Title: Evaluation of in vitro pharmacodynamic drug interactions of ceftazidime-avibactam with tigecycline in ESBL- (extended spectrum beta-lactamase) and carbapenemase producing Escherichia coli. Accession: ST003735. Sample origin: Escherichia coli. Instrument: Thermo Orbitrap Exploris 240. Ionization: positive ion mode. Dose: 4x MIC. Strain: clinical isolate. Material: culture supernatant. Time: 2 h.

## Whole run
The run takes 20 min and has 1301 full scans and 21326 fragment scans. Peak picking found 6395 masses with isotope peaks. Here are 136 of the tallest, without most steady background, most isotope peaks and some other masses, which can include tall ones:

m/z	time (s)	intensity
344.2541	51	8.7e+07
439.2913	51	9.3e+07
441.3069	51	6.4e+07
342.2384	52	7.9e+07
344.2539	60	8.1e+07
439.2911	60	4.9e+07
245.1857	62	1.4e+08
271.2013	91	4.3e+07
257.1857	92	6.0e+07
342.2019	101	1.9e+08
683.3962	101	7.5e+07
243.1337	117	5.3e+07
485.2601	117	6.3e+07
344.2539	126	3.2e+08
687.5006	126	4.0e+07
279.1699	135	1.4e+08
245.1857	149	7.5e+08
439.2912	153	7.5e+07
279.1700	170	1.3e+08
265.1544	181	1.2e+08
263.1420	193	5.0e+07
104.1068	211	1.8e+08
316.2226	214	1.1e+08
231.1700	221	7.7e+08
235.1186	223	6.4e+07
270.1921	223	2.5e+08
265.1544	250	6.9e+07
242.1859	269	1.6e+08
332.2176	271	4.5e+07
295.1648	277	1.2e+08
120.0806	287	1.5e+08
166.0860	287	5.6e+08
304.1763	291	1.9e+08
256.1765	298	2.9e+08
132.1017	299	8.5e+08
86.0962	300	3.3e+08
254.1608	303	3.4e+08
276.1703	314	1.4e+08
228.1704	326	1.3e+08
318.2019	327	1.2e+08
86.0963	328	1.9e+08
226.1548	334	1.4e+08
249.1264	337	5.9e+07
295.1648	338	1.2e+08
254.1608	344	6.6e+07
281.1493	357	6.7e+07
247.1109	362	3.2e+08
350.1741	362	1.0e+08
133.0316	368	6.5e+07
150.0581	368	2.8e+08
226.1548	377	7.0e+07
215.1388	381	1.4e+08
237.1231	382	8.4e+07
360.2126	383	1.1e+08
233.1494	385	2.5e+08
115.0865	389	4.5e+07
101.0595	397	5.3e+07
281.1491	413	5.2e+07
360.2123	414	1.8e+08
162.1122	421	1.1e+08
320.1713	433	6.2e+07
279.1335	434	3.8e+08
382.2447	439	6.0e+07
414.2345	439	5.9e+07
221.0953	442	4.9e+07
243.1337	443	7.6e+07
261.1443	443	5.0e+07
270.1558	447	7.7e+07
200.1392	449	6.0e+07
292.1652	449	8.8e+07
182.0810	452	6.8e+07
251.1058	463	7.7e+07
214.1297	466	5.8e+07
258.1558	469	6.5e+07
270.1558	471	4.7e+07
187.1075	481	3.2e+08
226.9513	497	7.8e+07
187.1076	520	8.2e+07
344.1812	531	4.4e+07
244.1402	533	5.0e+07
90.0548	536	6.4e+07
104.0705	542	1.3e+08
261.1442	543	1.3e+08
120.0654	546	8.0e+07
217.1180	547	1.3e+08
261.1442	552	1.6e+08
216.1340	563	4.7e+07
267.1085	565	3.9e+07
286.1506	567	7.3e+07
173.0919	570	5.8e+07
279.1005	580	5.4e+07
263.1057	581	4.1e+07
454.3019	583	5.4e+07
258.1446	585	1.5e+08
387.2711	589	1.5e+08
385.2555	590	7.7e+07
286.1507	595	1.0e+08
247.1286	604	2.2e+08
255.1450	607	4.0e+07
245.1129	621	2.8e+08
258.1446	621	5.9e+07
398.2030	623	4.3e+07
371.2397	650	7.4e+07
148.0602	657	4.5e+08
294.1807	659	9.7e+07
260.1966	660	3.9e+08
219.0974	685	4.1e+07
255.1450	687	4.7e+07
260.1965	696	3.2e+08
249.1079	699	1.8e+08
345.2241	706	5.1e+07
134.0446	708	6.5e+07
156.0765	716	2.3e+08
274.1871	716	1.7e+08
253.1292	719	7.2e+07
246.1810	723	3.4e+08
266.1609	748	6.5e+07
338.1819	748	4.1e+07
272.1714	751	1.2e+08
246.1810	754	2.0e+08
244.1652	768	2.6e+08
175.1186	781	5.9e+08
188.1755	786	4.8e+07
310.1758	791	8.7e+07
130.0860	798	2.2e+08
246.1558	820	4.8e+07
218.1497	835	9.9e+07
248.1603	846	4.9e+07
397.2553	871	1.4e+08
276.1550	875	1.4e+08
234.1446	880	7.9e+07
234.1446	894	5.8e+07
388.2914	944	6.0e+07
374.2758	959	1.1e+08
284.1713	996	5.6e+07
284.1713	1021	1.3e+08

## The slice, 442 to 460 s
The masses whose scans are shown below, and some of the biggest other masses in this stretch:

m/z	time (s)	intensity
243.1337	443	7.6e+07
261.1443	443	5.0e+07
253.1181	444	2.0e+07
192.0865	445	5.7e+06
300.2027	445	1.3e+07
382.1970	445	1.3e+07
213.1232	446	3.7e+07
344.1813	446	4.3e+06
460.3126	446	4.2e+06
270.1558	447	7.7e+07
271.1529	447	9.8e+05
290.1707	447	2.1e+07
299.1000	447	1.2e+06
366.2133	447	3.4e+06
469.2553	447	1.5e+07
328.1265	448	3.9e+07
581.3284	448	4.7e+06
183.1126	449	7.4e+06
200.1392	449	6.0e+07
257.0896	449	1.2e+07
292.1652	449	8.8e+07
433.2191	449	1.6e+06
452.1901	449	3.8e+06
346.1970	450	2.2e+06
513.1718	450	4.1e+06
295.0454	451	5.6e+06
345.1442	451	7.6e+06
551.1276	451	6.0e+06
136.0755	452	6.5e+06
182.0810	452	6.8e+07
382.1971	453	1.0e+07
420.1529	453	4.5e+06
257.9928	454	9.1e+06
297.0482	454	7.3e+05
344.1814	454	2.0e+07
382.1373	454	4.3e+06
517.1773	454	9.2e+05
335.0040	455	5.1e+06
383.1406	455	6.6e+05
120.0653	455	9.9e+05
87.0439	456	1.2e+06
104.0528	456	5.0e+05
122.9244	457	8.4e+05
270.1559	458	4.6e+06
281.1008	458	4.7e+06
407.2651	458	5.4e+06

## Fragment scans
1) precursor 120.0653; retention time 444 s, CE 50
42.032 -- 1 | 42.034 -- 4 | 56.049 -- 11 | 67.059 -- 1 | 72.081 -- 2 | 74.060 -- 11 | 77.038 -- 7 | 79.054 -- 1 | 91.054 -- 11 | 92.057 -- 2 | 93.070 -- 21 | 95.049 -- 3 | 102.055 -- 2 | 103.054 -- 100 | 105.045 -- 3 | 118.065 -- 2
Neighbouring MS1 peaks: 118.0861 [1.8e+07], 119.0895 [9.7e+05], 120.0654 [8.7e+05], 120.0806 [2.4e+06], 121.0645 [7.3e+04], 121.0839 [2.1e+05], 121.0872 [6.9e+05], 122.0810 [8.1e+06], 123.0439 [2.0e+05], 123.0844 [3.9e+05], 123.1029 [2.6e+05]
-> The ion is C4H10NO3+. The spectrum may be mixed.

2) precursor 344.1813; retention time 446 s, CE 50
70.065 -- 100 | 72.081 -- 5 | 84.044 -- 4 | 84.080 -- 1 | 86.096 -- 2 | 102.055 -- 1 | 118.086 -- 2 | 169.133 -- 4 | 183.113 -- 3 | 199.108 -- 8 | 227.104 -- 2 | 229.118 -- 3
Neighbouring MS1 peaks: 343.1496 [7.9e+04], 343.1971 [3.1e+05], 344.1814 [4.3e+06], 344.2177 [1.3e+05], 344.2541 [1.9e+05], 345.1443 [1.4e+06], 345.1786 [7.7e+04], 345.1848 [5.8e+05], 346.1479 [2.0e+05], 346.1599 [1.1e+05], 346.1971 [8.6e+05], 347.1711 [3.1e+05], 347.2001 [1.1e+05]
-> [M+H]+ of C15H25N3O6; a weak lead is Pro-Glu-Val, CC(C)C(NC(=O)C(CCC(=O)O)NC(=O)C1CCCN1)C(=O)O or something close to it. Likely class: Carboxylic acids and derivatives.
Peak assignments:
  199.108 C9H15N2O3+ loss of C6H11NO3
  72.081 C4H10N+
  70.065 C4H8N+

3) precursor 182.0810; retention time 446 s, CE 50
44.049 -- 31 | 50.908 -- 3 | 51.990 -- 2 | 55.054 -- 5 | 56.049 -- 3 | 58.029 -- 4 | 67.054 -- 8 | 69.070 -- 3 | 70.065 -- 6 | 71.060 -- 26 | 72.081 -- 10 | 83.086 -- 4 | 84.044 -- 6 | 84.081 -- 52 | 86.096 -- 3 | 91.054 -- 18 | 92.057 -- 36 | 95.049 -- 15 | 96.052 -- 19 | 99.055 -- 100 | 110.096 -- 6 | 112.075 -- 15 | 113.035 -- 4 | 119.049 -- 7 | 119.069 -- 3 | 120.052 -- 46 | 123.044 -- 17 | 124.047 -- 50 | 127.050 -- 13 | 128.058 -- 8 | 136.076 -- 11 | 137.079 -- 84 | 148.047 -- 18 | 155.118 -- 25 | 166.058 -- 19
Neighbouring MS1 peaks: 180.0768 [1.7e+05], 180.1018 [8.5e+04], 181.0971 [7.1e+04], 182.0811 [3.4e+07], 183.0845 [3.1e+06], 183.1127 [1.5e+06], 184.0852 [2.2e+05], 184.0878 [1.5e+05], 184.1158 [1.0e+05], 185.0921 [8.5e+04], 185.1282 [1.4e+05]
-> The ion is C9H12NO3+. Possibly formed in the source. Much of the strong signal is not assigned to this ion.

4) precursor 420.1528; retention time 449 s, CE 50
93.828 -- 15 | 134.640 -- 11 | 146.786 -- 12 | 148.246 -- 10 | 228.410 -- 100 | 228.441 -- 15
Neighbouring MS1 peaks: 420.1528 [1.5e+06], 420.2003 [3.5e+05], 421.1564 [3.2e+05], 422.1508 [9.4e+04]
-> The ion is C18H27KN3O6+. This ion alone may not settle the call. Much of the strong signal is not assigned to this ion.

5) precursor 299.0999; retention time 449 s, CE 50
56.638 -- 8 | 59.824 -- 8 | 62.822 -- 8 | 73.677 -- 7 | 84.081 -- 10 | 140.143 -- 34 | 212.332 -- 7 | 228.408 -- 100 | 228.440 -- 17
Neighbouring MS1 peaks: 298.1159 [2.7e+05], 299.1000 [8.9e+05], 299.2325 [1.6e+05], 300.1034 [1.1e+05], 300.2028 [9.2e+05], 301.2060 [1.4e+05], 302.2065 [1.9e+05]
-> The ion is C11H20KN2O5+. This ion alone may not settle the call. Much of the strong signal is not assigned to this ion.

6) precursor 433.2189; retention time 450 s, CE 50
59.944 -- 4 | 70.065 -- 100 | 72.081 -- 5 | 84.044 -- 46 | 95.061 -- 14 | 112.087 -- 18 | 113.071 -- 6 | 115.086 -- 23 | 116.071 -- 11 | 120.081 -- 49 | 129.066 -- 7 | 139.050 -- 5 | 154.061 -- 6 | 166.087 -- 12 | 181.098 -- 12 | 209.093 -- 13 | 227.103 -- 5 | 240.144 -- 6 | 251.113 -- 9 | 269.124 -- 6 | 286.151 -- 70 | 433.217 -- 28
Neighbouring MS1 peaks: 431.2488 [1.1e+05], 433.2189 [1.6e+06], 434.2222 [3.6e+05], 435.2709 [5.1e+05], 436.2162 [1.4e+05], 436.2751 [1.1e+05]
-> Ion C20H29N6O5+, likely [M+H]+ of C20H28N6O5; structure open.
Candidates for C20H28N6O5 [M+H]+, with the chance of each:
  N=C(N)NCCCC(NC(=O)C1CCC(=O)N1)C(=O)NC(Cc1ccccc1)C(=O)O (in silico): 0.13
  none of these: 0.87
Peak assignments:
  433.217 C20H29N6O5+ (precursor)
  286.151 C11H20N5O4+ loss of C9H9NO
  269.124 C11H17N4O4+ loss of C9H12N2O
  251.113 C11H15N4O3+ loss of C9H14N2O2
  209.093 C10H13N2O3+
  181.098 C9H13N2O2+
  166.087 C9H12NO2+
  154.061 C6H8N3O2+
  139.050 C6H7N2O2+
  129.066 C5H9N2O2+
  120.081 C8H10N+
  116.071 C5H10NO2+
  115.086 C5H11N2O+
  113.071 C5H9N2O+
  112.087 C5H10N3+
  95.061 C5H7N2+
  84.044 C4H6NO+
  72.081 C4H10N+
  70.065 C4H8N+

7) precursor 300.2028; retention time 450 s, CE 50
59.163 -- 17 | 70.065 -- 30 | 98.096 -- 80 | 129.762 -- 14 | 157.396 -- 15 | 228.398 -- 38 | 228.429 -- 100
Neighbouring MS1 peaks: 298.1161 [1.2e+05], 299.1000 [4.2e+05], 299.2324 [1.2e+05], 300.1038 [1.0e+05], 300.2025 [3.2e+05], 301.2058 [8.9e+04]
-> Ion formula probably C13H26N5O3+. Much of the strong signal is not assigned to this ion.

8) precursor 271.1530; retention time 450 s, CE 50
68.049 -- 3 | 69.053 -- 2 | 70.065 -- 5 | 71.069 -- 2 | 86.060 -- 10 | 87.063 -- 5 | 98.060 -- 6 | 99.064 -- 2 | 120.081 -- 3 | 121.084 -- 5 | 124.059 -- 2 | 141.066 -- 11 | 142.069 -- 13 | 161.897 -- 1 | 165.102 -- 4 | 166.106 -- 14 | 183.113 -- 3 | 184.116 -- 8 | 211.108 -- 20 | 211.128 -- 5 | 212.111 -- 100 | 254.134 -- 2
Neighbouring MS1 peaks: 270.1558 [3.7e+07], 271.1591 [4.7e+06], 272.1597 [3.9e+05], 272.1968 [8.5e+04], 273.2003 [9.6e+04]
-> Small ions: 98.060 C5H8NO+, 86.060 C4H8NO+, 70.065 C4H8N+. The spectrum may be mixed.

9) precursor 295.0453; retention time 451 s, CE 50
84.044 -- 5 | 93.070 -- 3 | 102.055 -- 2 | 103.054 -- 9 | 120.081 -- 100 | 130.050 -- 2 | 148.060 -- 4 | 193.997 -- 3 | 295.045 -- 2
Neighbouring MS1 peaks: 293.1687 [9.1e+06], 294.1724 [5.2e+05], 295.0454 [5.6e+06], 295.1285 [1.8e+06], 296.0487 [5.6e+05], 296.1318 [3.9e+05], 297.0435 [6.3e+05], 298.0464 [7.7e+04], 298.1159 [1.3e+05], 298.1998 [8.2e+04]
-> Small ions: 103.054 C8H7+.

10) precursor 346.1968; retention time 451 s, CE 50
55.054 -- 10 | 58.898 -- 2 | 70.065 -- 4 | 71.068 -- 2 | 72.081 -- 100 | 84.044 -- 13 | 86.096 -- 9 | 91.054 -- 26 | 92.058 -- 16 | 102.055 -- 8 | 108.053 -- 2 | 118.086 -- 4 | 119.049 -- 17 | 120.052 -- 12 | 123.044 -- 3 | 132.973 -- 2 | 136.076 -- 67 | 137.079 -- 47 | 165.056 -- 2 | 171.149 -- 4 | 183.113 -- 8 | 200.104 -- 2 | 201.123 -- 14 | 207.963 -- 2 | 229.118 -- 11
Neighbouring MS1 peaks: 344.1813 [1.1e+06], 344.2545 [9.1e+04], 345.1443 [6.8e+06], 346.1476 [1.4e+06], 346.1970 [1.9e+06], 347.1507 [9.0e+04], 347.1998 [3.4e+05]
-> [M+H]+ of C15H27N3O6; a weak lead is Glu-Val-Val, CC(C)C(NC(=O)C(NC(=O)C(N)CCC(=O)O)C(C)C)C(=O)O or something close to it.
Candidates for C15H27N3O6 [M+H]+, with the chance of each:
  Glu-Val-Val, CC(C)C(NC(=O)C(NC(=O)C(N)CCC(=O)O)C(C)C)C(=O)O: 0.09
  Val-Glu-Val, CC(C)C(N)C(=O)NC(CCC(=O)O)C(=O)NC(C(=O)O)C(C)C: 0.08
  Val-Val-Glu, CC(C)C(N)C(=O)NC(C(=O)NC(CCC(=O)O)C(=O)O)C(C)C: 0.04
  none of these: 0.79
Peak assignments:
  229.118 C10H17N2O4+ loss of C5H11NO2
  201.123 C9H17N2O3+ loss of C6H11NO3
  183.113 C9H15N2O2+ loss of C6H13NO4
  136.076 C8H10NO+
  119.049 C8H7O+
  102.055 C4H8NO2+
  91.054 C7H7+
  86.096 C5H12N+
  84.044 C4H6NO+
  72.081 C4H10N+
  55.054 C4H7+

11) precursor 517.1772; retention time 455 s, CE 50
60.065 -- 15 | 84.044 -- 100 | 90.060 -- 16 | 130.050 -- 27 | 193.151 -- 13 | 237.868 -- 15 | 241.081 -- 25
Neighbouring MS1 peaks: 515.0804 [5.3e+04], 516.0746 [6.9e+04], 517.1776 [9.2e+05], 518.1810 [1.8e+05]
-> Ion formula probably C20H29N4O12+. A better scan would help confirm this.
Peak assignments:
  241.081 C10H13N2O5+
  130.050 C5H8NO3+
  84.044 C4H6NO+

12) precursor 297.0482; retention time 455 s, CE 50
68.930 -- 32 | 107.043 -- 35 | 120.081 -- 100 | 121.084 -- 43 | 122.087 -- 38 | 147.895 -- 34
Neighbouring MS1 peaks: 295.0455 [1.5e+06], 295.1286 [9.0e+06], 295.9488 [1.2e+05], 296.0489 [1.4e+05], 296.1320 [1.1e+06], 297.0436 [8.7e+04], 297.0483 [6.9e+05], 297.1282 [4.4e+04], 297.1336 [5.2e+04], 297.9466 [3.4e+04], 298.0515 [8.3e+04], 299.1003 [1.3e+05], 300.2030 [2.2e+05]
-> The ion is C10H14KN2O6+. This ion alone may not settle the call.

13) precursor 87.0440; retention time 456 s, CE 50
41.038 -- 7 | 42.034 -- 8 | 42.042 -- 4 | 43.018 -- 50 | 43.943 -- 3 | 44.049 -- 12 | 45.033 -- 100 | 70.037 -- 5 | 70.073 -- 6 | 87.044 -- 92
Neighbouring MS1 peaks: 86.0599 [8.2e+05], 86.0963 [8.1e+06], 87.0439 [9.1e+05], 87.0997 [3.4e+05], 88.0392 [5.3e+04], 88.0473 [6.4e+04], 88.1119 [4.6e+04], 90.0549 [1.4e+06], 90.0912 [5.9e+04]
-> The ion is C4H7O2+.
Candidates for C4H8O3 [M+H-H2O]+, with the chance of each:
  3-hydroxybutyric acid, CC(O)CC(=O)O: 0.22
  none of these: 0.78
Peak assignments:
  87.044 C4H7O2+ (precursor)
  45.033 C2H5O+ loss of C2H2O
  43.018 C2H3O+ loss of C2H4O
  41.038 C3H5+ loss of CH2O2

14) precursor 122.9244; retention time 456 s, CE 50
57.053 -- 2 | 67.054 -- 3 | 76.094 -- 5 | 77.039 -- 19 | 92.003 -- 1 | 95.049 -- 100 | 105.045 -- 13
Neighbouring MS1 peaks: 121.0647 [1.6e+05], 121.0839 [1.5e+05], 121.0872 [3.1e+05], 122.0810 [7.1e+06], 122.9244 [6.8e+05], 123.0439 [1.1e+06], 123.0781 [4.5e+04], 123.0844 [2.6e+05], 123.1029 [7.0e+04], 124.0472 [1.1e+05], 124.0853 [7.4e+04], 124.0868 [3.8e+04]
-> Unknown. The spectrum may be mixed.

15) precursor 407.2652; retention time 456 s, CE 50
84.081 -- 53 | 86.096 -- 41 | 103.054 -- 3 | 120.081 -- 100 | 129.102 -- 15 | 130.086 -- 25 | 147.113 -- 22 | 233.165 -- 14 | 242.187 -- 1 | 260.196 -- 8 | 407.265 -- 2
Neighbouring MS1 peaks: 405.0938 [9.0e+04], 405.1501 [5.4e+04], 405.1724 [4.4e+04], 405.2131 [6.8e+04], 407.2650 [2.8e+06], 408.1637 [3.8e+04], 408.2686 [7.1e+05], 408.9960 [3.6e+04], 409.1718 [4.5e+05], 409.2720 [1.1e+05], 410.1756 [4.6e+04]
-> [M+H]+ of C21H34N4O4; a weak lead is phenylalanylleucyllysine, CC(C)CC(NC(=O)C(N)Cc1ccccc1)C(=O)NC(CCCCN)C(=O)O or something close to it. Likely class: Polypeptides.
Peak assignments:
  407.265 C21H35N4O4+ (precursor)
  260.196 C12H26N3O3+ loss of C9H9NO
  233.165 C14H21N2O+ loss of C7H14N2O3
  147.113 C6H15N2O2+
  130.086 C6H12NO2+
  129.102 C6H13N2O+
  120.081 C8H10N+
  86.096 C5H12N+
  84.081 C5H10N+

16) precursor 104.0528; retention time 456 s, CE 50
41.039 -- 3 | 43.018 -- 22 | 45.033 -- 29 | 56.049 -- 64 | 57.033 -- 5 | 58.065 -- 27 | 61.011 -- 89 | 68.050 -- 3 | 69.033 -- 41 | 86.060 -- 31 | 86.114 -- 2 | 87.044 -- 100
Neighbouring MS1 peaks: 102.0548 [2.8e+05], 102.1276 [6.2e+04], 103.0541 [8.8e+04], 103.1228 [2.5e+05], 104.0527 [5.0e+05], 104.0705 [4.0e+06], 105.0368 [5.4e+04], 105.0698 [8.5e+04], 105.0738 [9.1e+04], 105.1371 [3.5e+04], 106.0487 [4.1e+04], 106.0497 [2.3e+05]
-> Ion formula probably C4H10NS+. Possibly formed in the source. Much of the strong signal is not assigned to this ion. The spectrum may be mixed.

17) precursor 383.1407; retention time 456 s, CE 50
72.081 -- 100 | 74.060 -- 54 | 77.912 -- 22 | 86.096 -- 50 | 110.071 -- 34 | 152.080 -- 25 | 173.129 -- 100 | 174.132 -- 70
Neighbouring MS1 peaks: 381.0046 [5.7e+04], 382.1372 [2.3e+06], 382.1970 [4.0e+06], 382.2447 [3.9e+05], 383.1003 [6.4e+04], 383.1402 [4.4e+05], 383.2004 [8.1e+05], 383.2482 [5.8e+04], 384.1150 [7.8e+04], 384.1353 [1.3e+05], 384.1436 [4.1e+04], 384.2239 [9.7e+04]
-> Small ions: 110.071 C5H8N3+, 86.096 C5H12N+, 74.060 C3H8NO+, 72.081 C4H10N+. Possible markers: 110.071 (histidine immonium), 86.096 (leucine or isoleucine immonium). The spectrum may be mixed.

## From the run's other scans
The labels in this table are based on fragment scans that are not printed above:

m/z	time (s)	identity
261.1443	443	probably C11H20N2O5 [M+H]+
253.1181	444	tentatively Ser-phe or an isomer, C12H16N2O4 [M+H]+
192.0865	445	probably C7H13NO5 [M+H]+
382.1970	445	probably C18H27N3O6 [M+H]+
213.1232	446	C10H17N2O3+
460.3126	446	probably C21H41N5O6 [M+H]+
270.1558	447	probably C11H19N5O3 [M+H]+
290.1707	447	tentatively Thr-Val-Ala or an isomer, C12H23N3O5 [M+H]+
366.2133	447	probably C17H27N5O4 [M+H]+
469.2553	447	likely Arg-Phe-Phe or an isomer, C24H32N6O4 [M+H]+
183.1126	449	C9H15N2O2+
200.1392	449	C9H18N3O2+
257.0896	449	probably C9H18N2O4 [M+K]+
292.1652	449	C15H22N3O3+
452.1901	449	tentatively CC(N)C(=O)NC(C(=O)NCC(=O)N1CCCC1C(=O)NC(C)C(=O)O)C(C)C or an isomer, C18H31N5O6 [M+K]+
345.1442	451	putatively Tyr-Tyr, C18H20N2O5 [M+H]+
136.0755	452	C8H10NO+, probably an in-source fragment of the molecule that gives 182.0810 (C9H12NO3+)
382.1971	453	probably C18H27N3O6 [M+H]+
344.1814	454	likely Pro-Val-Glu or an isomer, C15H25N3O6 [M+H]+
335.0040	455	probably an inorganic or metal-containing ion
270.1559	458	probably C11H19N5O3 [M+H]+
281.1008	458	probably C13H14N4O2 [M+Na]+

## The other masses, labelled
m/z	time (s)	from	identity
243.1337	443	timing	probably [M+H-H2O]+ of the molecule that gives 261.1443 (C11H20N2O5)
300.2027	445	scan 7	tentatively C13H26N5O3+ (the spectrum may be mixed)
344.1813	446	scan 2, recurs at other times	tentatively Pro-Glu-Val or an isomer, C15H25N3O6 [M+H]+ (perhaps background, or a peak's tail)
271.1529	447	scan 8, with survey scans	probably an isotope peak of 270.1558
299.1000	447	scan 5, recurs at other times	probably C11H20KN2O5+ (the spectrum may be mixed) (perhaps background, or a peak's tail)
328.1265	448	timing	probably [M+K]+ of the molecule that gives 290.1707 (tentatively Thr-Val-Ala or an isomer)
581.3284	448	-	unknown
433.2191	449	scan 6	probably C20H28N6O5 [M+H]+
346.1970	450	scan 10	tentatively Glu-Val-Val or an isomer, C15H27N3O6 [M+H]+
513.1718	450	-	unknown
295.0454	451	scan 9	unknown
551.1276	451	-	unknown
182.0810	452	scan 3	probably C9H12NO3+ (the spectrum may be mixed)
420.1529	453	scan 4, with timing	probably [M+K]+ of the molecule that gives 382.1971 (C18H27N3O6)
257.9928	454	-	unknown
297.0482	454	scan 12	probably C10H14KN2O6+
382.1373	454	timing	probably [M+K]+ of the molecule that gives 344.1814 (likely Pro-Val-Glu or an isomer)
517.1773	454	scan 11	tentatively C20H29N4O12+
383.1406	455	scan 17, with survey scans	probably an isotope peak of 382.1373
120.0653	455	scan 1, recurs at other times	probably C4H10NO3+ (the spectrum may be mixed) (perhaps background, or a peak's tail)
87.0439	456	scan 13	C4H7O2+
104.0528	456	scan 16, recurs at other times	tentatively C4H10NS+ (the spectrum may be mixed) (perhaps background, or a peak's tail)
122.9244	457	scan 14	unknown
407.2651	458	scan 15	tentatively phenylalanylleucyllysine or an isomer, C21H34N4O4 [M+H]+

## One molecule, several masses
- At 443 s, 2 masses probably come from one molecule, C11H20N2O5: 261.1443 [M+H]+ and 243.1337 [M+H-H2O]+.
- At 447 s, 2 masses probably come from one molecule, tentatively Thr-Val-Ala or an isomer (C12H23N3O5): 290.1707 [M+H]+ and 328.1265 [M+K]+.
- At 453 s, 2 masses probably come from one molecule, C18H27N3O6: 382.1971 [M+H]+ and 420.1529 [M+K]+.
- At 454 s, 2 masses probably come from one molecule, likely Pro-Val-Glu or an isomer (C15H25N3O6): 344.1814 [M+H]+ and 382.1373 [M+K]+.